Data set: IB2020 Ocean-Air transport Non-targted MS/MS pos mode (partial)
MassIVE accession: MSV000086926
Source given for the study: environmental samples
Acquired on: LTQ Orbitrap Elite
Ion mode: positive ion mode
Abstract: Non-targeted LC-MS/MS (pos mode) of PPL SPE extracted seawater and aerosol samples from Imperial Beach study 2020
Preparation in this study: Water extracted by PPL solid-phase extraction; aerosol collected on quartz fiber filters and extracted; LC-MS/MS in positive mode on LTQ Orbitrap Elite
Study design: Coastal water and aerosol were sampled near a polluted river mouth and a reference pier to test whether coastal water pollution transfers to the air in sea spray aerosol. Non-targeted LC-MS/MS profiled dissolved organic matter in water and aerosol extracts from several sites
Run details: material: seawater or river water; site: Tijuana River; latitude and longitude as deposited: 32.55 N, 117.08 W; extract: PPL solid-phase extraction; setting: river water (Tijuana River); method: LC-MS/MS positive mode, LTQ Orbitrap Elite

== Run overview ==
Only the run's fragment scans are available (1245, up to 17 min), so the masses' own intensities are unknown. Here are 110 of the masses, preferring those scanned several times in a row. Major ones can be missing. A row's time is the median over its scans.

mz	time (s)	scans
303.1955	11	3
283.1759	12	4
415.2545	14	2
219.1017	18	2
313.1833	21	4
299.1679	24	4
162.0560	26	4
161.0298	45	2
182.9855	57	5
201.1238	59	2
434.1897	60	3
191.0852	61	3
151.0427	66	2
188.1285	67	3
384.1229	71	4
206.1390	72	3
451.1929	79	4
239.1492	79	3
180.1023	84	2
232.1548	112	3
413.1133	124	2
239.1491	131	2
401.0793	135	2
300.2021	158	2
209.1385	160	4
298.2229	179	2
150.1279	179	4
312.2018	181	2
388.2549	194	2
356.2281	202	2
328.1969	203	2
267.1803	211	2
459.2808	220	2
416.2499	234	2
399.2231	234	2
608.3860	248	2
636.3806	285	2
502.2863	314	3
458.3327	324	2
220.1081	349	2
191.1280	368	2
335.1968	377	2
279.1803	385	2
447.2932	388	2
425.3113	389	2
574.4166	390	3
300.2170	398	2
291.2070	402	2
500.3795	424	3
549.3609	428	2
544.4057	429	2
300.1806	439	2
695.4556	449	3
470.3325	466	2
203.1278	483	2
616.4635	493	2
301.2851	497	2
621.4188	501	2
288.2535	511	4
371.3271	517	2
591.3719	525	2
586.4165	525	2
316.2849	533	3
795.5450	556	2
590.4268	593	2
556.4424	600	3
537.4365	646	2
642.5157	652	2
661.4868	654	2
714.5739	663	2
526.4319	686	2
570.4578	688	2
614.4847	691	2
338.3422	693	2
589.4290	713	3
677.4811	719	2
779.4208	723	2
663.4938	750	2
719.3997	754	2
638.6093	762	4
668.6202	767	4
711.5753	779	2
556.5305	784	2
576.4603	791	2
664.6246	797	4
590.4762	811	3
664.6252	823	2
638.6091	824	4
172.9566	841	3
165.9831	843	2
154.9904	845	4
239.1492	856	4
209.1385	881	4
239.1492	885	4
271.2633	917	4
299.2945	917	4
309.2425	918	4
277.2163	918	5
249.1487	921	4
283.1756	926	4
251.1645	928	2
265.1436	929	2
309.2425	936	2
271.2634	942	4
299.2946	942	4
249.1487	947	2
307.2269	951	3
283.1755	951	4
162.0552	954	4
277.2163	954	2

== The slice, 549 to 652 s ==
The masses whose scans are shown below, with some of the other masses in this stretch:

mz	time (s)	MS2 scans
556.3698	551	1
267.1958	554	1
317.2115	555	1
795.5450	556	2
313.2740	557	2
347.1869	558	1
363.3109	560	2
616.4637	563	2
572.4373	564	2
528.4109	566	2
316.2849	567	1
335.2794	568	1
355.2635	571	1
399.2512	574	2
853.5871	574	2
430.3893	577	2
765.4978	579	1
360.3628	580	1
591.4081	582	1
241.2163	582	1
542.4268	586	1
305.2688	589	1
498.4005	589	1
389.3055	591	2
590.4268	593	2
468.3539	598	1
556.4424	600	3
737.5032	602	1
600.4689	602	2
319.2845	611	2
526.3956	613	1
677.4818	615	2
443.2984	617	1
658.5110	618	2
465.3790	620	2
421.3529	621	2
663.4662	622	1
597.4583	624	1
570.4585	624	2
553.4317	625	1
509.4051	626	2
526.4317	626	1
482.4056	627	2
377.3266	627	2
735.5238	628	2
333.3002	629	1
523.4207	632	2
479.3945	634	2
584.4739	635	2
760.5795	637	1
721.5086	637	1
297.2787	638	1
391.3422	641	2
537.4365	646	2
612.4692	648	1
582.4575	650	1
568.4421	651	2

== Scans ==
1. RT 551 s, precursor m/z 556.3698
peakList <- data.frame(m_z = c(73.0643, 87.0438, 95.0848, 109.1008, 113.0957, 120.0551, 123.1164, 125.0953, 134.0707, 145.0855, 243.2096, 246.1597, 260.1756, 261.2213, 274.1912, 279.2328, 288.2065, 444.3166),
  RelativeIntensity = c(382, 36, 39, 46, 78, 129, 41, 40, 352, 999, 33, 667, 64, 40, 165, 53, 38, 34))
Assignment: Tentative composition C26H54NO11+. A better scan would help confirm this. (p = 0.72).
Fragment ions:
- m/z 274.1912 C18H26O2+•
- m/z 246.1597 C16H22O2+•
- m/z 145.0855 C7H13O3+
- m/z 125.0953 C8H13O+
- m/z 123.1164 C9H15+
- m/z 113.0957 C7H13O+
- m/z 109.1008 C8H13+
- m/z 73.0643 C4H9O+

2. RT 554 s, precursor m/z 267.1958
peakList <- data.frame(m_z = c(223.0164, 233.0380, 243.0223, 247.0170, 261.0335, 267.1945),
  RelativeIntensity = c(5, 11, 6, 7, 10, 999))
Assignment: Composition C16H27O3+; not identified further. A better scan would help confirm this.

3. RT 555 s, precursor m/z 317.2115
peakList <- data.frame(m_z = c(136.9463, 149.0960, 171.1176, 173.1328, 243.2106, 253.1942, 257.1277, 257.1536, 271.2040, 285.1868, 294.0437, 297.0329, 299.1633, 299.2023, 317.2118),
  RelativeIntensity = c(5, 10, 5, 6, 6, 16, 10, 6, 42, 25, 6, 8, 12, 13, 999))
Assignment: Ion C20H29O3+, likely [M+H]+ of C20H28O3; structure open. (p = 0.72).
Fragment ions:
- m/z 317.2118 precursor
- m/z 271.2040 C19H27O+ loss of CH2O2
- m/z 257.1536 C17H21O2+ loss of C3H8O
- m/z 253.1942 C19H25+ loss of CH2O2 + H2O
- m/z 243.2106 C18H27+ loss of C2H2O3
- m/z 173.1328 C13H17+
- m/z 149.0960 C10H13O+

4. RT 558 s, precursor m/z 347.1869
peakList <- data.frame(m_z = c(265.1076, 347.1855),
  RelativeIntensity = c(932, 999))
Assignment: Ion C21H23N4O+, likely [M+H]+ of C21H22N4O; structure open. (p = 0.79).
Fragment ions:
- m/z 347.1855 precursor
- m/z 265.1076 C15H13N4O+ loss of C6H10

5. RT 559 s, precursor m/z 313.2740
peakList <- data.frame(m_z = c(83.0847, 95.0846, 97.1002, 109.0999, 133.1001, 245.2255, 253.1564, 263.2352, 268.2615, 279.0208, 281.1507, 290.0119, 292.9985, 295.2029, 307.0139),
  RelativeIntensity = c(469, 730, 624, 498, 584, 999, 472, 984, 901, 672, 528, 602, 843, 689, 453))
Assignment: Ion C19H37O3+, likely [M+H]+ of C19H36O3; structure open.

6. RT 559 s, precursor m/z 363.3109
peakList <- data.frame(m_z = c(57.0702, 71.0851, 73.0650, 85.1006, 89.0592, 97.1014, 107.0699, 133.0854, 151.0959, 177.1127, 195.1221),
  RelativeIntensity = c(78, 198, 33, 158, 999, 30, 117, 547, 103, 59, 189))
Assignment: Tentatively 3,6,9,12-Tetraoxatetracosan-1-ol, CCCCCCCCCCCCOCCOCCOCCOCCO or a related isomer (C20H42O5, [M+H]+). (p = 0.56).
Fragment ions:
- m/z 195.1221 C8H19O5+
- m/z 151.0959 C6H15O4+
- m/z 107.0699 C4H11O3+
- m/z 85.1006 C6H13+
- m/z 71.0851 C5H11+
- m/z 57.0702 C4H9+

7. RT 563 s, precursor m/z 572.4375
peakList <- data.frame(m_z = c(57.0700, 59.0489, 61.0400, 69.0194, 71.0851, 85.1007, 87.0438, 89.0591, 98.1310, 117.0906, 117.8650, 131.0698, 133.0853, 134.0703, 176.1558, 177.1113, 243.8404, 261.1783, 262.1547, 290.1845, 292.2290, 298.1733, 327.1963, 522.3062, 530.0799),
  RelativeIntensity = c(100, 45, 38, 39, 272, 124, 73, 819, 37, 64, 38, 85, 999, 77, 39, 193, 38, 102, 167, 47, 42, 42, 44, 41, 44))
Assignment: Tentatively CCCCCCCCCCOCCOCCOCCOCCOCCOCCOCCOCCOCCO or a related isomer (C28H58O10, [M+NH4]+). (p = 0.50). Likely class: Organooxygen compounds.
Fragment ions:
- m/z 262.1547 C16H22O3+•
- m/z 177.1113 C8H17O4+
- m/z 133.0853 C6H13O3+
- m/z 131.0698 C6H11O3+
- m/z 117.0906 C6H13O2+
- m/z 89.0591 C4H9O2+
- m/z 87.0438 C4H7O2+
- m/z 85.1007 C6H13+
- m/z 71.0851 C5H11+
- m/z 59.0489 C3H7O+
- m/z 57.0700 C4H9+

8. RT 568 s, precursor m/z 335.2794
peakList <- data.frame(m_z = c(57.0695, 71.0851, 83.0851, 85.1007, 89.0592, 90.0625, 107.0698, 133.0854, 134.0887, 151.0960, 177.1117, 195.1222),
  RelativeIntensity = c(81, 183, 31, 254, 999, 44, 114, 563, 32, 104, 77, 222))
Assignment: Tentatively 2-[2-[2-(2-decoxyethoxy)ethoxy]ethoxy]ethanol, CCCCCCCCCCOCCOCCOCCOCCO or a related isomer (C18H38O5, [M+H]+). (p = 0.54).
Fragment ions:
- m/z 195.1222 C8H19O5+
- m/z 151.0960 C6H15O4+
- m/z 107.0698 C4H11O3+
- m/z 85.1007 C6H13+
- m/z 71.0851 C5H11+
- m/z 57.0695 C4H9+

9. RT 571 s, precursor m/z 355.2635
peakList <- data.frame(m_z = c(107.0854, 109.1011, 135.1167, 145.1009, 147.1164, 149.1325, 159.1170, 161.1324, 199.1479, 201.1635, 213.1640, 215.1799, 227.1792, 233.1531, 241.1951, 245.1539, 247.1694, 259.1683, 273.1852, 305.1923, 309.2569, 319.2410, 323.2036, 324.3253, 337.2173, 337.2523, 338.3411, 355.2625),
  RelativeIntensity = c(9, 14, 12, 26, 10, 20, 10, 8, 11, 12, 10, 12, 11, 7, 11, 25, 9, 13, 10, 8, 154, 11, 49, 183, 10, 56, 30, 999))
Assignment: Ion C24H35O2+, likely [M+H-2H2O]+ of C24H38O4; structure open.

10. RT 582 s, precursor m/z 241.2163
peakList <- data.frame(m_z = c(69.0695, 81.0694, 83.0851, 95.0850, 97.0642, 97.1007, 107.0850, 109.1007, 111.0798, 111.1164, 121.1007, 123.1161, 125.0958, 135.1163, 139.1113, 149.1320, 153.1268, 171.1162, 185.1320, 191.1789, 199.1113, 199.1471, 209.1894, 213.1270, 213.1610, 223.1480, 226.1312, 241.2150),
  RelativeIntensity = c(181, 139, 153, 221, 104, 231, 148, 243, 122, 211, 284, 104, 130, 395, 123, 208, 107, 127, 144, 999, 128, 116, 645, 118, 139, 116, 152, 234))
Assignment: Ion C15H29O2+, likely [M+H]+ of C15H28O2; structure open. (p = 0.91). Likely class: Fatty Acyls.
Fragment ions:
- m/z 241.2150 precursor
- m/z 209.1894 C14H25O+ loss of CH4O
- m/z 191.1789 C14H23+
- m/z 153.1268 C10H17O+ loss of C5H12O
- m/z 139.1113 C9H15O+
- m/z 125.0958 C8H13O+
- m/z 123.1161 C9H15+
- m/z 121.1007 C9H13+
- m/z 111.1164 C8H15+
- m/z 111.0798 C7H11O+
- m/z 109.1007 C8H13+
- m/z 107.0850 C8H11+
- m/z 97.1007 C7H13+
- m/z 97.0642 C6H9O+
- m/z 95.0850 C7H11+
- m/z 83.0851 C6H11+
- m/z 81.0694 C6H9+
- m/z 69.0695 C5H9+

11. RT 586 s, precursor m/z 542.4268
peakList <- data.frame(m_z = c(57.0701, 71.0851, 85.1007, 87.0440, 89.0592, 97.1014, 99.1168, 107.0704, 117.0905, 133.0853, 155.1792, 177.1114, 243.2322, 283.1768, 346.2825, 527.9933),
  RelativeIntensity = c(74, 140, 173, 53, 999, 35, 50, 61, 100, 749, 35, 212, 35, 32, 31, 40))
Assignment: Tentatively CCCCCCCCCCCOCCOCCOCCOCCOCCOCCOCCOCCO or a related isomer (C27H56O9, [M+NH4]+). (p = 0.59).
Fragment ions:
- m/z 177.1114 C8H17O4+
- m/z 133.0853 C6H13O3+
- m/z 117.0905 C6H13O2+
- m/z 107.0704 C4H11O3+
- m/z 99.1168 C7H15+
- m/z 89.0592 C4H9O2+
- m/z 87.0440 C4H7O2+
- m/z 85.1007 C6H13+
- m/z 71.0851 C5H11+
- m/z 57.0701 C4H9+

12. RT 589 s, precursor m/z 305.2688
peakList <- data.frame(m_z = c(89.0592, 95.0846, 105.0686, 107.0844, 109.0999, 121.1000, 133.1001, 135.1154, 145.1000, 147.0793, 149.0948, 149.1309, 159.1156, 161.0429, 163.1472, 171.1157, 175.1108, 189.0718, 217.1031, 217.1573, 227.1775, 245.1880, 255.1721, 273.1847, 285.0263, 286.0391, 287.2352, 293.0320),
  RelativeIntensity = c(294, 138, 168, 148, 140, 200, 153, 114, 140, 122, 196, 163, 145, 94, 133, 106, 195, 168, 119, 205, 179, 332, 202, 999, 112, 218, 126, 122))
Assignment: Tentative composition C17H37O4+.

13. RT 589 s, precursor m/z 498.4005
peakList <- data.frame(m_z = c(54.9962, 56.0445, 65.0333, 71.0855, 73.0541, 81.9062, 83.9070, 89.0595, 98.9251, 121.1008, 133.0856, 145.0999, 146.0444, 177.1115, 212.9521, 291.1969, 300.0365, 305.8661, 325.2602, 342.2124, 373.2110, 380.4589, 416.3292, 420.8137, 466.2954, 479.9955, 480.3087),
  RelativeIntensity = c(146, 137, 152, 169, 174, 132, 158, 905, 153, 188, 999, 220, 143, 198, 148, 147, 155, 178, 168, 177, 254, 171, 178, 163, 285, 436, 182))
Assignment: Tentative composition C25H56NO8+.

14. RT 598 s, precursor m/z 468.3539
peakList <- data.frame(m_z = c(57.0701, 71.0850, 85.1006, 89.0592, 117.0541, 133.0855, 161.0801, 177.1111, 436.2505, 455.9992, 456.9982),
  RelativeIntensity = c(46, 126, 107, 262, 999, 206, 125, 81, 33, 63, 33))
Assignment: [M+NH4]+ of C23H46O8; probably CCCCCCCCCCOCCOCCOCCOCCOCCOCC(=O)OC or a near isomer. (p = 0.73).
Fragment ions:
- m/z 177.1111 C8H17O4+
- m/z 161.0801 C7H13O4+
- m/z 133.0855 C6H13O3+
- m/z 117.0541 C5H9O3+
- m/z 89.0592 C4H9O2+
- m/z 85.1006 C6H13+
- m/z 71.0850 C5H11+
- m/z 57.0701 C4H9+

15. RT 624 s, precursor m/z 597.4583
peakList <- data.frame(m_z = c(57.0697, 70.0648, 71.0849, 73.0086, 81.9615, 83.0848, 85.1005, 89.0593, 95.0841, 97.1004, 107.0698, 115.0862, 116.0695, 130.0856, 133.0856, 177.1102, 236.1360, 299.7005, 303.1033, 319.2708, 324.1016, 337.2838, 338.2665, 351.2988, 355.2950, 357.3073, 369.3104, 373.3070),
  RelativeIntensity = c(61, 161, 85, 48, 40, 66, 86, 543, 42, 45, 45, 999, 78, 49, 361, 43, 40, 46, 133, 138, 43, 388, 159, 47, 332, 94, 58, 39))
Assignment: By mass alone: 133.0856 C6H13O3+, 115.0862 C5H11N2O+, 89.0593 C4H9O2+, 85.1005 C6H13+, 83.0848 C6H11+, 71.0849 C5H11+, 70.0648 C4H8N+, 57.0697 C4H9+.

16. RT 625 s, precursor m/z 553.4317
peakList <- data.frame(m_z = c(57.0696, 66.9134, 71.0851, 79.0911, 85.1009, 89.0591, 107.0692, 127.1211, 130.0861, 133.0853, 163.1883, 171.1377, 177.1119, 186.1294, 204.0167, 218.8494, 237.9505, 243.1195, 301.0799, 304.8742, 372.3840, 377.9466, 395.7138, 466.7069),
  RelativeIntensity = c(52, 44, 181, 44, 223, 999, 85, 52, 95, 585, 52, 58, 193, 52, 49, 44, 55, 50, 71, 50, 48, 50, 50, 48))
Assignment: Ion C29H61O9+, likely [M+H]+ of C29H60O9; structure open. (p = 0.76).
Fragment ions:
- m/z 177.1119 C8H17O4+
- m/z 171.1377 C10H19O2+
- m/z 133.0853 C6H13O3+
- m/z 107.0692 C4H11O3+
- m/z 89.0591 C4H9O2+
- m/z 85.1009 C6H13+
- m/z 71.0851 C5H11+
- m/z 57.0696 C4H9+
Ranked candidates for C29H60O9 [M+H]+:
- CCCCCCCCCCCC(C)OCCOCCOCCOCCOCCOCCOCCOCCO 0.14
- CCCCCCCCCCCCCOCCOCCOCCOCCOCCOCCOCCOCCO 0.11
- something else 0.75

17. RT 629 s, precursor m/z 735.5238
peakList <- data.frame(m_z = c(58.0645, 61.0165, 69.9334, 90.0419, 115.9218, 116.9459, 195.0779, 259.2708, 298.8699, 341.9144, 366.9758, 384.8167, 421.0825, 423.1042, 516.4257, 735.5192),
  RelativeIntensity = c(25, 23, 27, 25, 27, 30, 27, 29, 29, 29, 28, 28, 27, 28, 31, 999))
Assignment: Tentative composition C37H76NaO12+. Another ion of the same compound would help confirm this.

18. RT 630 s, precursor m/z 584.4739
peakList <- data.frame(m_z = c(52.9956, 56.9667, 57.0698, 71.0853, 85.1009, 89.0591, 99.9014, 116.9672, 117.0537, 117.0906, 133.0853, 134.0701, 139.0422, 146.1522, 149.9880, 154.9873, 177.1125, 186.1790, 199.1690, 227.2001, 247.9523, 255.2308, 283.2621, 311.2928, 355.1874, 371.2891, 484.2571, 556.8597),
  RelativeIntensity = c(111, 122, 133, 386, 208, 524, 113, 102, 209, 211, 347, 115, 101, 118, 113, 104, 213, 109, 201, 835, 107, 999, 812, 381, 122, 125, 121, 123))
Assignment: Tentative composition C30H66NO9+. (p = 0.58).
Fragment ions:
- m/z 311.2928 C20H39O2+
- m/z 283.2621 C18H35O2+
- m/z 255.2308 C16H31O2+
- m/z 227.2001 C14H27O2+
- m/z 199.1690 C12H23O2+
- m/z 133.0853 C6H13O3+
- m/z 117.0906 C6H13O2+
- m/z 117.0537 C5H9O3+
- m/z 89.0591 C4H9O2+
- m/z 85.1009 C6H13+
- m/z 71.0853 C5H11+
- m/z 57.0698 C4H9+

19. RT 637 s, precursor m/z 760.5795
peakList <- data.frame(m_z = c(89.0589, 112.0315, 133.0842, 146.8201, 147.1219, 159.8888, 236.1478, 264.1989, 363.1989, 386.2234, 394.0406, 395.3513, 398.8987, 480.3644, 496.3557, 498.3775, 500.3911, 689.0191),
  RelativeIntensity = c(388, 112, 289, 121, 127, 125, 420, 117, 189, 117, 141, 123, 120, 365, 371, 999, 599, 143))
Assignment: Tentative composition C38H82NO13+. A better scan would help confirm this.

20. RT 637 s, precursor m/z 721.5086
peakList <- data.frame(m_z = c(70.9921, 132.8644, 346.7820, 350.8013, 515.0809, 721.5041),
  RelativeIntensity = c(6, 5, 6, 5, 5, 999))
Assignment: Tentative composition C36H74NaO12+. Another ion of the same compound would help confirm this.

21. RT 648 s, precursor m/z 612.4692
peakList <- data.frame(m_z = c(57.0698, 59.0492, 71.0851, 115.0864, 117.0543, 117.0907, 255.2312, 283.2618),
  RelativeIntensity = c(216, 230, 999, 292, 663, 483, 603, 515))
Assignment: Ion C31H66NO10+, likely [M+NH4]+ of C31H62O10; structure open. (p = 0.87).
Fragment ions:
- m/z 283.2618 C18H35O2+
- m/z 255.2312 C16H31O2+
- m/z 117.0907 C6H13O2+
- m/z 117.0543 C5H9O3+
- m/z 71.0851 C5H11+
- m/z 59.0492 C3H7O+
- m/z 57.0698 C4H9+

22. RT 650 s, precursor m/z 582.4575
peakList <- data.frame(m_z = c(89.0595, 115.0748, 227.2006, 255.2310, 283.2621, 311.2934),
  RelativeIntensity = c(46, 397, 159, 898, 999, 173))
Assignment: Ion C30H64NO9+, likely [M+NH4]+ of C30H60O9; structure open. A better scan would help confirm this. (p = 0.90).
Fragment ions:
- m/z 311.2934 C20H39O2+
- m/z 283.2621 C18H35O2+
- m/z 255.2310 C16H31O2+
- m/z 227.2006 C14H27O2+
- m/z 115.0748 C6H11O2+
- m/z 89.0595 C4H9O2+
Ranked candidates for C30H60O9 [M+NH4]+:
- CCCCCCCCCCCCCCCC(=O)OCCOCCOCCOCCOCCOCCOCCO 0.47
- something else 0.53

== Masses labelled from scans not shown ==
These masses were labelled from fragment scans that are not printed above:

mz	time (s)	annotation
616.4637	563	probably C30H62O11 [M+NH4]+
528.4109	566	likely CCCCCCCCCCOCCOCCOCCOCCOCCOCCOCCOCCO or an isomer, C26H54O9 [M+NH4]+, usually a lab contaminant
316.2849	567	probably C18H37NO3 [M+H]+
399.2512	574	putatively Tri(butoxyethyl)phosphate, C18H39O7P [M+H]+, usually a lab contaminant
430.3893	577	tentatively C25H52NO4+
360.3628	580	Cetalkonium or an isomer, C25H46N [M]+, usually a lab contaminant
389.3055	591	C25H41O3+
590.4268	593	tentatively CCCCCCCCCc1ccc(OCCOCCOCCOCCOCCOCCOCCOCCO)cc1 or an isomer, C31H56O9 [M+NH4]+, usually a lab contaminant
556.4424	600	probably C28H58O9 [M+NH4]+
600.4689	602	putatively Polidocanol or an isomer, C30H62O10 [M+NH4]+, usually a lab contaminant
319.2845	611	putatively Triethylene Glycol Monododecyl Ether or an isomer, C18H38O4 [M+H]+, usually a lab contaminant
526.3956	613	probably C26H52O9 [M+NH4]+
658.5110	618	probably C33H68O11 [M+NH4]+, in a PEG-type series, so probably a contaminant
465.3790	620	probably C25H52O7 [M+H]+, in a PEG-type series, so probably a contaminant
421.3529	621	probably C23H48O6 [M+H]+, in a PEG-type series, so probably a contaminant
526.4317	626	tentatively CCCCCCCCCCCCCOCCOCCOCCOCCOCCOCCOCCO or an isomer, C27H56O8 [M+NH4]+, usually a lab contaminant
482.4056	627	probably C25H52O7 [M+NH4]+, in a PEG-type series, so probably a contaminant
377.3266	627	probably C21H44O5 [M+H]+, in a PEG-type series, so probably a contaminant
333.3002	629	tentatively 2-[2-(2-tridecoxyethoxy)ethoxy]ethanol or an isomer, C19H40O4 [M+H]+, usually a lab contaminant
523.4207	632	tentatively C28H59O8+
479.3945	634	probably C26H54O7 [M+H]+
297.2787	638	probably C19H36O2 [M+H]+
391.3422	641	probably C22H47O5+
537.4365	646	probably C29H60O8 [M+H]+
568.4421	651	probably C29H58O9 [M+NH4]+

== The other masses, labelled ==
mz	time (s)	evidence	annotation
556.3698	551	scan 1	tentatively C26H54NO11+
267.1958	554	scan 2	probably C16H27O3+
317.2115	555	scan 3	probably C20H28O3 [M+H]+
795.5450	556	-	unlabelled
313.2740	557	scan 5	probably C19H36O3 [M+H]+
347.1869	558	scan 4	probably C21H22N4O [M+H]+
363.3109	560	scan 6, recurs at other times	tentatively 3,6,9,12-Tetraoxatetracosan-1-ol or an isomer, C20H42O5 [M+H]+, usually a lab contaminant (perhaps background, or a peak's tail)
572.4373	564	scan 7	tentatively CCCCCCCCCCOCCOCCOCCOCCOCCOCCOCCOCCOCCO or an isomer, C28H58O10 [M+NH4]+, usually a lab contaminant
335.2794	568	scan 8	tentatively 2-[2-[2-(2-decoxyethoxy)ethoxy]ethoxy]ethanol or an isomer, C18H38O5 [M+H]+, usually a lab contaminant
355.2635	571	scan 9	probably C24H38O4 [M+H-2H2O]+
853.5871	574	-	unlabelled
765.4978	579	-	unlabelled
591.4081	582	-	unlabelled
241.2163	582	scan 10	probably C15H28O2 [M+H]+
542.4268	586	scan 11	tentatively CCCCCCCCCCCOCCOCCOCCOCCOCCOCCOCCOCCO or an isomer, C27H56O9 [M+NH4]+, usually a lab contaminant
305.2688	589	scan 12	tentatively C17H37O4+
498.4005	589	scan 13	tentatively C25H56NO8+
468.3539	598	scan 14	likely CCCCCCCCCCOCCOCCOCCOCCOCCOCC(=O)OC or an isomer, C23H46O8 [M+NH4]+, usually a lab contaminant
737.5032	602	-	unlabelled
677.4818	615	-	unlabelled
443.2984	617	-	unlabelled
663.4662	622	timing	probably [M+Na]+ of the molecule that gives 658.5110 (C33H68O11), in a PEG-type series, so probably a contaminant
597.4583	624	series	likely an ethoxylated polymer, one of a series with steps of C2H4O
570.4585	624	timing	probably [M+NH4]+ of the molecule that gives 553.4317 (C29H60O9), in a PEG-type series, so probably a contaminant
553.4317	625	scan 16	probably C29H60O9 [M+H]+, in a PEG-type series, so probably a contaminant
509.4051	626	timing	probably [M+H]+ of the molecule that gives 526.4317 (tentatively CCCCCCCCCCCCCOCCOCCOCCOCCOCCOCCOCCO or an isomer), usually a lab contaminant
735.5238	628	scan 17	tentatively C37H76NaO12+
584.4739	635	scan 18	tentatively C30H66NO9+
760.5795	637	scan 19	tentatively C38H82NO13+
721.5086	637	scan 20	tentatively C36H74NaO12+
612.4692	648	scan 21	probably C31H62O10 [M+NH4]+
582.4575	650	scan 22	probably C30H60O9 [M+NH4]+

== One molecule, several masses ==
- At 618 s, 2 masses probably come from one molecule, C33H68O11, in a PEG-type series, so probably a contaminant: 658.5110 [M+NH4]+ and 663.4662 [M+Na]+.
- At 625 s, 2 masses probably come from one molecule, C29H60O9, in a PEG-type series, so probably a contaminant: 553.4317 [M+H]+ and 570.4585 [M+NH4]+.
- At 626 s, 2 masses probably come from one molecule, tentatively CCCCCCCCCCCCCOCCOCCOCCOCCOCCOCCOCCO or an isomer (C27H56O8), usually a lab contaminant: 526.4317 [M+NH4]+ and 509.4051 [M+H]+.